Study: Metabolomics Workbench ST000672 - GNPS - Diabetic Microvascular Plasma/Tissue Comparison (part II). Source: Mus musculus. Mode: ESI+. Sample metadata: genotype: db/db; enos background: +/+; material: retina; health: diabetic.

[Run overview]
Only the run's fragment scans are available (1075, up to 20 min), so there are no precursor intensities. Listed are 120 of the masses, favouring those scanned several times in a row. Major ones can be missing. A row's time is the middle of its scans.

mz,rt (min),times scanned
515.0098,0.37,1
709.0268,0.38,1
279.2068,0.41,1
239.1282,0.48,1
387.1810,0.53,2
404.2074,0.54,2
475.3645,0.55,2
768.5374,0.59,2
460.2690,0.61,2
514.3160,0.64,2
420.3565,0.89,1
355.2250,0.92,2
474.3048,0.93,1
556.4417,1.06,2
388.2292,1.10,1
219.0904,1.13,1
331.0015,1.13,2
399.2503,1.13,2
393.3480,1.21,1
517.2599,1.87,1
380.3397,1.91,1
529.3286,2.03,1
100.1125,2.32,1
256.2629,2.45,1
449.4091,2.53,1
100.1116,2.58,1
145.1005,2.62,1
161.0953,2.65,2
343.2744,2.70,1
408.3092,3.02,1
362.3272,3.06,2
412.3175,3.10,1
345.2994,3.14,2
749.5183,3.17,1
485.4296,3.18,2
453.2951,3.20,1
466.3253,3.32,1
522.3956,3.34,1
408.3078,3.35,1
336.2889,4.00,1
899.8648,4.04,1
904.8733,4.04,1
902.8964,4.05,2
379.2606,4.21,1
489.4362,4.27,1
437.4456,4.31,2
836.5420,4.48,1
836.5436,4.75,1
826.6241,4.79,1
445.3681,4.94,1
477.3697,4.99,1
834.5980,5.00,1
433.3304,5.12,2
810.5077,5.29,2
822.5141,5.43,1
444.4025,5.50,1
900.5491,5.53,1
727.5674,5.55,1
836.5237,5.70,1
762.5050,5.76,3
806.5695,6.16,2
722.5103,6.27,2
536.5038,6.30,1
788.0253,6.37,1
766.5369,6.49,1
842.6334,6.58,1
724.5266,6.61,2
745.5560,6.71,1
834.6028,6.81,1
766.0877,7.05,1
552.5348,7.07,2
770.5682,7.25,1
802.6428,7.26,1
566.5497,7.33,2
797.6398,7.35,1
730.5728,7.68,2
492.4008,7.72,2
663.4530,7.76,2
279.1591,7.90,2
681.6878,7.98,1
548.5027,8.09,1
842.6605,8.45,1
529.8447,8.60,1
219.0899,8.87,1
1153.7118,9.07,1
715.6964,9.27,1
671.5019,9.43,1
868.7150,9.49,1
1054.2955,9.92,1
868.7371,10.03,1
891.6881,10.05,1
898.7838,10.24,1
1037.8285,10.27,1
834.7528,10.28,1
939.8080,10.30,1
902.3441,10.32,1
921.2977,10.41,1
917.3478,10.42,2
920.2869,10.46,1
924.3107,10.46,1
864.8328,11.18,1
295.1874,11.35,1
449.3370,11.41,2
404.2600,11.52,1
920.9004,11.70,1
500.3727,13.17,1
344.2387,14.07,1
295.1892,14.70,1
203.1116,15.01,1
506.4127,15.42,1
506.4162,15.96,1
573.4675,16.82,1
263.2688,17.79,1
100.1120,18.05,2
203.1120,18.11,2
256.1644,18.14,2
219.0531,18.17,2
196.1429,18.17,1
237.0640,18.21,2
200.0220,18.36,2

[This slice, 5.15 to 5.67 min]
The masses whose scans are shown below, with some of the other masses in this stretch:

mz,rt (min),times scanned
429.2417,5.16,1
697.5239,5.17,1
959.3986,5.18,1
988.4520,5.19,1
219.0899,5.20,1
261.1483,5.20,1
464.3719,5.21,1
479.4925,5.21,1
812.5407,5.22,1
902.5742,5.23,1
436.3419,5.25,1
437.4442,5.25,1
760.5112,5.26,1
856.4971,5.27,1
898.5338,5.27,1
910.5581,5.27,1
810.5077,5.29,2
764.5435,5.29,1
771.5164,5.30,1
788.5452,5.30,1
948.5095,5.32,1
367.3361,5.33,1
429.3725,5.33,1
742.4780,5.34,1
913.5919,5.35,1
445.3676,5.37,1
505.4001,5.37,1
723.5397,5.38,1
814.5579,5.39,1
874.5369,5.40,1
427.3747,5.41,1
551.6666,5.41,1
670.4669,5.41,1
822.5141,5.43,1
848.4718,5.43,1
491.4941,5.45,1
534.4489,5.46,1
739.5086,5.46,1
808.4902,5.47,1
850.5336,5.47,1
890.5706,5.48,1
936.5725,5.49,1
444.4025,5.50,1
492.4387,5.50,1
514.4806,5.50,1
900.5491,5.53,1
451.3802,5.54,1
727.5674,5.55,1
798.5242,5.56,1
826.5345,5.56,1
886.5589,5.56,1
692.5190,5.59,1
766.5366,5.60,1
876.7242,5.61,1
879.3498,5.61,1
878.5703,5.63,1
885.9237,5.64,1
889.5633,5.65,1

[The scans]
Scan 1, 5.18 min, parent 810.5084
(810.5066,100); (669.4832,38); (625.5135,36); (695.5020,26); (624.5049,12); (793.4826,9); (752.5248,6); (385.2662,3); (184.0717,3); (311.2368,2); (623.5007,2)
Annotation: Formula only (level 4): ion C47H73NO8P+; adduct uncertain.
Annotated peaks:
- m/z 311.2368 C22H31O+
- m/z 623.5007 C41H67O4+
- m/z 695.5020 C43H70NO4P+•
- m/z 793.4826 C47H70O8P+ (NH3 lost)
- m/z 810.5066 precursor

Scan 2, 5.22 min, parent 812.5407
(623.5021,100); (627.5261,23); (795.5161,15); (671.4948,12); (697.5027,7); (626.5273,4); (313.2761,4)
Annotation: Level 3: PG 38:6 | C44H75O10P | [M+NH4]+.
Annotated peaks:
- m/z 626.5273 C37H73NO4P+
- m/z 795.5161 C44H76O10P+ (NH3 lost)

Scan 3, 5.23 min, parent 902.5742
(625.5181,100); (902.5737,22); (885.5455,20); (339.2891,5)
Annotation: C47H85NO13P+; most likely C47H81O13P as [M+NH4]+. No structure assigned.
Annotated peaks:
- m/z 339.2891 C21H39O3+
- m/z 885.5455 C47H82O13P+ (NH3 lost)
- m/z 902.5737 precursor

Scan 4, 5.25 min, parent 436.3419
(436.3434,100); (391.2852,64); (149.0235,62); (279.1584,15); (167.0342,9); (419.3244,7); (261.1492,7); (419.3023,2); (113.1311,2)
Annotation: C26H46NO4+; most likely C26H42O4 as [M+NH4]+. No structure assigned. Likely class: Benzene and substituted derivatives.
Annotated peaks:
- m/z 149.0235 C8H5O3+
- m/z 167.0342 C8H7O4+
- m/z 279.1584 C16H23O4+
- m/z 391.2852 C24H39O4+ (C2H7N lost)
- m/z 436.3434 precursor

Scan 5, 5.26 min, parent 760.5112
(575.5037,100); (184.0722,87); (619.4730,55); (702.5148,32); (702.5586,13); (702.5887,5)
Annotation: [M+H]+ of PS 34:2, C40H74NO10P (rule-based lipid annotation). Only the total of carbons and double bonds is known.
Annotated peaks:
- m/z 575.5037 C37H67O4+

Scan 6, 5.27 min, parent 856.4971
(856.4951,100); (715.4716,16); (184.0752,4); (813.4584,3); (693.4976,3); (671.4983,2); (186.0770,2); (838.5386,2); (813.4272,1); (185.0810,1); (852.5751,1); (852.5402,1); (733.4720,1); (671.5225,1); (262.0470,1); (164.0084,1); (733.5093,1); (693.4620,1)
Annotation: Tentative composition C44H75NO13P+.
Annotated peaks:
- m/z 184.0752 C12H10NO+
- m/z 186.0770 C8H12NO4+
- m/z 262.0470 C9H13NO6P+
- m/z 671.4983 C38H72O7P+
- m/z 671.5225 C42H71O6+
- m/z 693.4620 C43H66O5P+
- m/z 813.4584 C42H70O13P+ (C2H5N lost)
- m/z 856.4951 precursor

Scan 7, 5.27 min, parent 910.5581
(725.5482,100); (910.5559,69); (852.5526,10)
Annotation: [M+H]+ of PS 46:11, C52H80NO10P (rule-based lipid annotation).
Annotated peaks:
- m/z 852.5526 C50H79NO8P+ (C2H2O2 lost)
- m/z 910.5559 precursor

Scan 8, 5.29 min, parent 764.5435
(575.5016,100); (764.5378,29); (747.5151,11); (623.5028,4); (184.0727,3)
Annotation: PG 34:2, C40H75O10P, [M+NH4]+; phosphatidylglycerol (or its isomer BMP) by its class-specific fragments.
Annotated peaks:
- m/z 575.5016 C37H67O4+
- m/z 623.5028 C34H72O7P+
- m/z 747.5151 C40H76O10P+ (NH3 lost)
- m/z 764.5378 precursor

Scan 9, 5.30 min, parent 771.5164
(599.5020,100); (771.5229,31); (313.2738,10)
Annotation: C42H76O10P+; most likely C42H75O10P as [M+H]+. No structure assigned. Likely class: Glycerophospholipids.
Annotated peaks:
- m/z 313.2738 C19H37O3+
- m/z 599.5020 C39H67O4+
- m/z 771.5229 precursor

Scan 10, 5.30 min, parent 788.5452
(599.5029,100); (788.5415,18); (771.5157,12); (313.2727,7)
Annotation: Comes out with scan 9, and together they fit one molecule, C42H75O10P, as [M+H]+ there and [M+NH4]+ here. Level 3: PG 36:4 | C42H75O10P | [M+NH4]+.
Annotated peaks:
- m/z 313.2727 C19H37O3+
- m/z 599.5029 C39H67O4+
- m/z 771.5157 C42H76O10P+ (NH3 lost)
- m/z 788.5415 precursor

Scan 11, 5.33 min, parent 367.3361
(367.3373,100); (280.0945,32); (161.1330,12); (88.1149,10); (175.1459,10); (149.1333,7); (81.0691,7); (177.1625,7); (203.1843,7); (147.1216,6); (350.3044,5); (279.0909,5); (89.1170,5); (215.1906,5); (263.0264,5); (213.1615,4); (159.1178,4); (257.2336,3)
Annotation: Tentative composition C27H43+. A better scan would help confirm this.

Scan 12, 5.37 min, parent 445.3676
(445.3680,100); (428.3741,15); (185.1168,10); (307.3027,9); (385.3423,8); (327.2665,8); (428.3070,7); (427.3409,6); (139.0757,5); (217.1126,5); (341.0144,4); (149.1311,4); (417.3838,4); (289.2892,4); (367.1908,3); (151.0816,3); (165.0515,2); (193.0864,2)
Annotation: Tentative composition C29H49O3+.

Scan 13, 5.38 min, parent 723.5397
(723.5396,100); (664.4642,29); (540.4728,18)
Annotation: C39H77N2NaO6P+; most likely C39H77N2O6P as [M+Na]+. No structure assigned. Likely class: Sphingolipids.
Annotated peaks:
- m/z 540.4728 C34H63NNaO2+
- m/z 664.4642 C36H68NNaO6P+ (C3H9N lost)
- m/z 723.5396 precursor

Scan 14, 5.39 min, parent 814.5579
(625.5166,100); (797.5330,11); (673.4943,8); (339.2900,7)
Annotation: [M+NH4]+ of PG 38:5, C44H77O10P (rule-based lipid annotation).
Annotated peaks:
- m/z 339.2900 C21H39O3+
- m/z 673.4943 C41H70O5P+
- m/z 797.5330 C44H78O10P+ (NH3 lost)

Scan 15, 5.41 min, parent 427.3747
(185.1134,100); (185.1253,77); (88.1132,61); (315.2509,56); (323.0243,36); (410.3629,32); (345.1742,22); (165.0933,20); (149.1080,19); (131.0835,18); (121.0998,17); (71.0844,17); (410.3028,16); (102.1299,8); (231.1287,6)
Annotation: Ion formula C26H51O4+; adduct and structure open. A better scan would help confirm this.

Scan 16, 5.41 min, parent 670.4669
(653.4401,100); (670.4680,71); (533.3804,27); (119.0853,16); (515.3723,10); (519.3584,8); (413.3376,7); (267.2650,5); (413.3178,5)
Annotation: C40H64NO7+; most likely C40H60O7 as [M+NH4]+. No structure assigned.
Annotated peaks:
- m/z 119.0853 C9H11+
- m/z 515.3723 C32H51O5+
- m/z 653.4401 C40H61O7+ (NH3 lost)
- m/z 670.4680 precursor

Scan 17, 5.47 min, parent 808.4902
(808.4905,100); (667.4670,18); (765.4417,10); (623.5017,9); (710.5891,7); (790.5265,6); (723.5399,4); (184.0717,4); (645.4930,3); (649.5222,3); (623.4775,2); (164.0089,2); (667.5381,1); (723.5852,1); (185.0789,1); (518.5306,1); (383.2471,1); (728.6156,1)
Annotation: Precursor ion composition C47H71NO8P+; no structure assigned.
Annotated peaks:
- m/z 623.5017 C41H67O4+
- m/z 808.4905 precursor

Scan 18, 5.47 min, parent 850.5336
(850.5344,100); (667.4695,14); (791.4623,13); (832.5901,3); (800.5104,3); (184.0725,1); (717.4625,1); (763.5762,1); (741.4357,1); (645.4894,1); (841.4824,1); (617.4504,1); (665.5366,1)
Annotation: C48H78NNaO8P+; most likely C48H78NO8P as [M+Na]+. No structure assigned.
Annotated peaks:
- m/z 645.4894 C43H65O4+
- m/z 791.4623 C45H69NaO8P+ (C3H9N lost)
- m/z 850.5344 precursor

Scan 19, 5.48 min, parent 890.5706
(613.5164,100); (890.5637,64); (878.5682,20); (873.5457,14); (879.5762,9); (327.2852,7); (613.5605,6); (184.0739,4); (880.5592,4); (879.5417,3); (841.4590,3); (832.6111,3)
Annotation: PI 37:4, C46H81O13P, [M+NH4]+; phosphatidylinositol by its class-specific fragments.
Annotated peaks:
- m/z 613.5164 C40H69O4+
- m/z 873.5457 C46H82O13P+ (NH3 lost)

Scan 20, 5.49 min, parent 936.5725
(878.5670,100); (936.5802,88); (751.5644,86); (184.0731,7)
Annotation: Probably PS 48:12, C54H82NO10P, as [M+H]+.
Annotated peaks:
- m/z 184.0731 C5H15NO4P+
- m/z 878.5670 C52H81NO8P+ (C2H2O2 lost)
- m/z 936.5802 precursor

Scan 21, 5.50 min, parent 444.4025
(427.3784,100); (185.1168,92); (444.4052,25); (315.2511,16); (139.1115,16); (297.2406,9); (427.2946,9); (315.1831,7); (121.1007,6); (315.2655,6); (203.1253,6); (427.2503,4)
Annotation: C26H54NO4+; most likely C26H50O4 as [M+NH4]+. No structure assigned. A better scan would help confirm this.
Ranked candidates for C26H50O4 [M+NH4]+:
- Dioctyl sebacate, CCCCCCCCOC(=O)CCCCCCCCC(=O)OCCCCCCCC (0.29)
- bis(6-methylheptyl) decanedioate, CC(C)CCCCCOC(=O)CCCCCCCCC(=O)OCCCCCC(C)C (0.06)
- none of these (0.65)
Annotated peaks:
- m/z 121.1007 C9H13+
- m/z 139.1115 C9H15O+
- m/z 185.1168 C10H17O3+
- m/z 427.3784 C26H51O4+ (NH3 lost)
- m/z 444.4052 precursor

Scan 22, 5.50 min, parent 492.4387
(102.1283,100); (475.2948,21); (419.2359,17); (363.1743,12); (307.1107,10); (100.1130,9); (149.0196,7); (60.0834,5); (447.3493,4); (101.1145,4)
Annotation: Tentative composition C31H58NO3+. A better scan would help confirm this.

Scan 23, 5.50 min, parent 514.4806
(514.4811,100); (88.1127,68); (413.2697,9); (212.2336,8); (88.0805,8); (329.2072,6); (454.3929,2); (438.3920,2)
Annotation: Candidate ion formulas, none certain: C31H64NO4+, score 0.31. Small ions: 88.1127 C5H14N+.

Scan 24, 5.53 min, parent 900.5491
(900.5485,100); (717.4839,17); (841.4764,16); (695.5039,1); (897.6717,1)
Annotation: Probably PC 44:12, C52H80NO8P, as [M+Na]+. Another ion of the same compound would help confirm this.
Annotated peaks:
- m/z 841.4764 C49H71NaO8P+ (C3H9N lost)
- m/z 900.5485 precursor

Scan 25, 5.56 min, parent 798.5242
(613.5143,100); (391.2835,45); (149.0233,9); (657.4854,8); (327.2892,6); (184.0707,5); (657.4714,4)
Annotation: Fragments are those of a phosphatidylserine. Mass fits PS 37:4, C43H76NO10P, as [M+H]+.
Annotated peaks:
- m/z 149.0233 C8H5O3+
- m/z 327.2892 C20H39O3+
- m/z 391.2835 C24H39O4+
- m/z 657.4854 C37H70O7P+

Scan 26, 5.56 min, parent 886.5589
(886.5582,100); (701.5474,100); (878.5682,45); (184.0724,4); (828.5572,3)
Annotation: PS 44:9, C50H80NO10P, [M+H]+; phosphatidylserine by its class-specific fragments.

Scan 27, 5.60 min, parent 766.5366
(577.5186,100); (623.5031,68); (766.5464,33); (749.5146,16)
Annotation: Tentative composition C43H77NO8P+.
Annotated peaks:
- m/z 577.5186 C37H69O4+
- m/z 749.5146 C43H74O8P+ (NH3 lost)
- m/z 766.5464 precursor

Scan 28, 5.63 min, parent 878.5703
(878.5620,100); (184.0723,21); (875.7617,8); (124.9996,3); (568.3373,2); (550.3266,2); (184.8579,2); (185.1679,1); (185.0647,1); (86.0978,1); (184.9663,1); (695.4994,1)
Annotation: [M+H]+ of PC 44:12, C52H80NO8P (rule-based lipid annotation).
Annotated peaks:
- m/z 124.9996 C2H6O4P+
- m/z 184.0723 C5H15NO4P+
- m/z 550.3266 C30H49NO6P+
- m/z 568.3373 C30H51NO7P+
- m/z 878.5620 precursor

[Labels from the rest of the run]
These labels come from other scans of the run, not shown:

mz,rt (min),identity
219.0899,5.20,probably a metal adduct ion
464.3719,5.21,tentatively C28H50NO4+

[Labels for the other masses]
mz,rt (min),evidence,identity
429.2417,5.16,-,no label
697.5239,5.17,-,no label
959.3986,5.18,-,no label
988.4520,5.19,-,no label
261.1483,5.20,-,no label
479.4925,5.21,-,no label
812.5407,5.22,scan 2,"PG 38:6 or its isomer BMP, C44H75O10P [M+NH4]+"
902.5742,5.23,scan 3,probably C47H81O13P [M+NH4]+
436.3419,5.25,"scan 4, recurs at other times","probably C26H42O4 [M+NH4]+ (perhaps background, or a peak's tail)"
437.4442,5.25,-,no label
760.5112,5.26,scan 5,"PS 34:2, C40H74NO10P [M+H]+"
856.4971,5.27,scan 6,tentatively C44H75NO13P+
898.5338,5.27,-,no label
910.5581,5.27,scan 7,"PS 46:11, C52H80NO10P [M+H]+"
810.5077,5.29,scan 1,C47H73NO8P+
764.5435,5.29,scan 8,"PG 34:2 or its isomer BMP, C40H75O10P [M+NH4]+"
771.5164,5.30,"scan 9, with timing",probably [M+H]+ of the molecule that gives 788.5452 (PG 36:4 or its isomer BMP)
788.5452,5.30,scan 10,"PG 36:4 or its isomer BMP, C42H75O10P [M+NH4]+"
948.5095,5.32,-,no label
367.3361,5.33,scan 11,tentatively C27H43+
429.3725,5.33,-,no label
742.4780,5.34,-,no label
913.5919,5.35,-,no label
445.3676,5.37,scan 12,tentatively C29H49O3+
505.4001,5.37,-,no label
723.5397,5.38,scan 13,probably C39H77N2O6P [M+Na]+
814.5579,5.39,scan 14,"PG 38:5 or its isomer BMP, C44H77O10P [M+NH4]+"
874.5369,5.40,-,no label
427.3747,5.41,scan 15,probably C26H51O4+
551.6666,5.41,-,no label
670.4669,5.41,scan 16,probably C40H60O7 [M+NH4]+
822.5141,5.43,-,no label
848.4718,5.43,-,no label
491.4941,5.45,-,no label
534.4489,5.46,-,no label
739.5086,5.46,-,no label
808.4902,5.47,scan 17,C47H71NO8P+
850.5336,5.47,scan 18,probably C48H78NO8P [M+Na]+
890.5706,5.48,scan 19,"PI 37:4, C46H81O13P [M+NH4]+"
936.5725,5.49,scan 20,"likely PS 48:12, C54H82NO10P [M+H]+"
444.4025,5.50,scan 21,probably C26H50O4 [M+NH4]+
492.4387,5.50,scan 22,tentatively C31H58NO3+
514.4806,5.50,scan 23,no label
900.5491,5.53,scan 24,"likely PC 44:12, C52H80NO8P [M+Na]+"
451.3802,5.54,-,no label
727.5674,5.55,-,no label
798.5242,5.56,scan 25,"PS 37:4, C43H76NO10P [M+H]+"
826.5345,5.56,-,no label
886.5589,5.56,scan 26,"PS 44:9, C50H80NO10P [M+H]+"
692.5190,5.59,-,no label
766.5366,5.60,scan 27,tentatively C43H77NO8P+
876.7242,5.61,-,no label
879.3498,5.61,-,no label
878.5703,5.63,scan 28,"PC 44:12, C52H80NO8P [M+H]+"
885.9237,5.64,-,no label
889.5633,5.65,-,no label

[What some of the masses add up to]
- At 5.30 min, 2 masses probably come from one molecule, PG 36:4 or its isomer BMP (C42H75O10P): 788.5452 [M+NH4]+ and 771.5164 [M+H]+.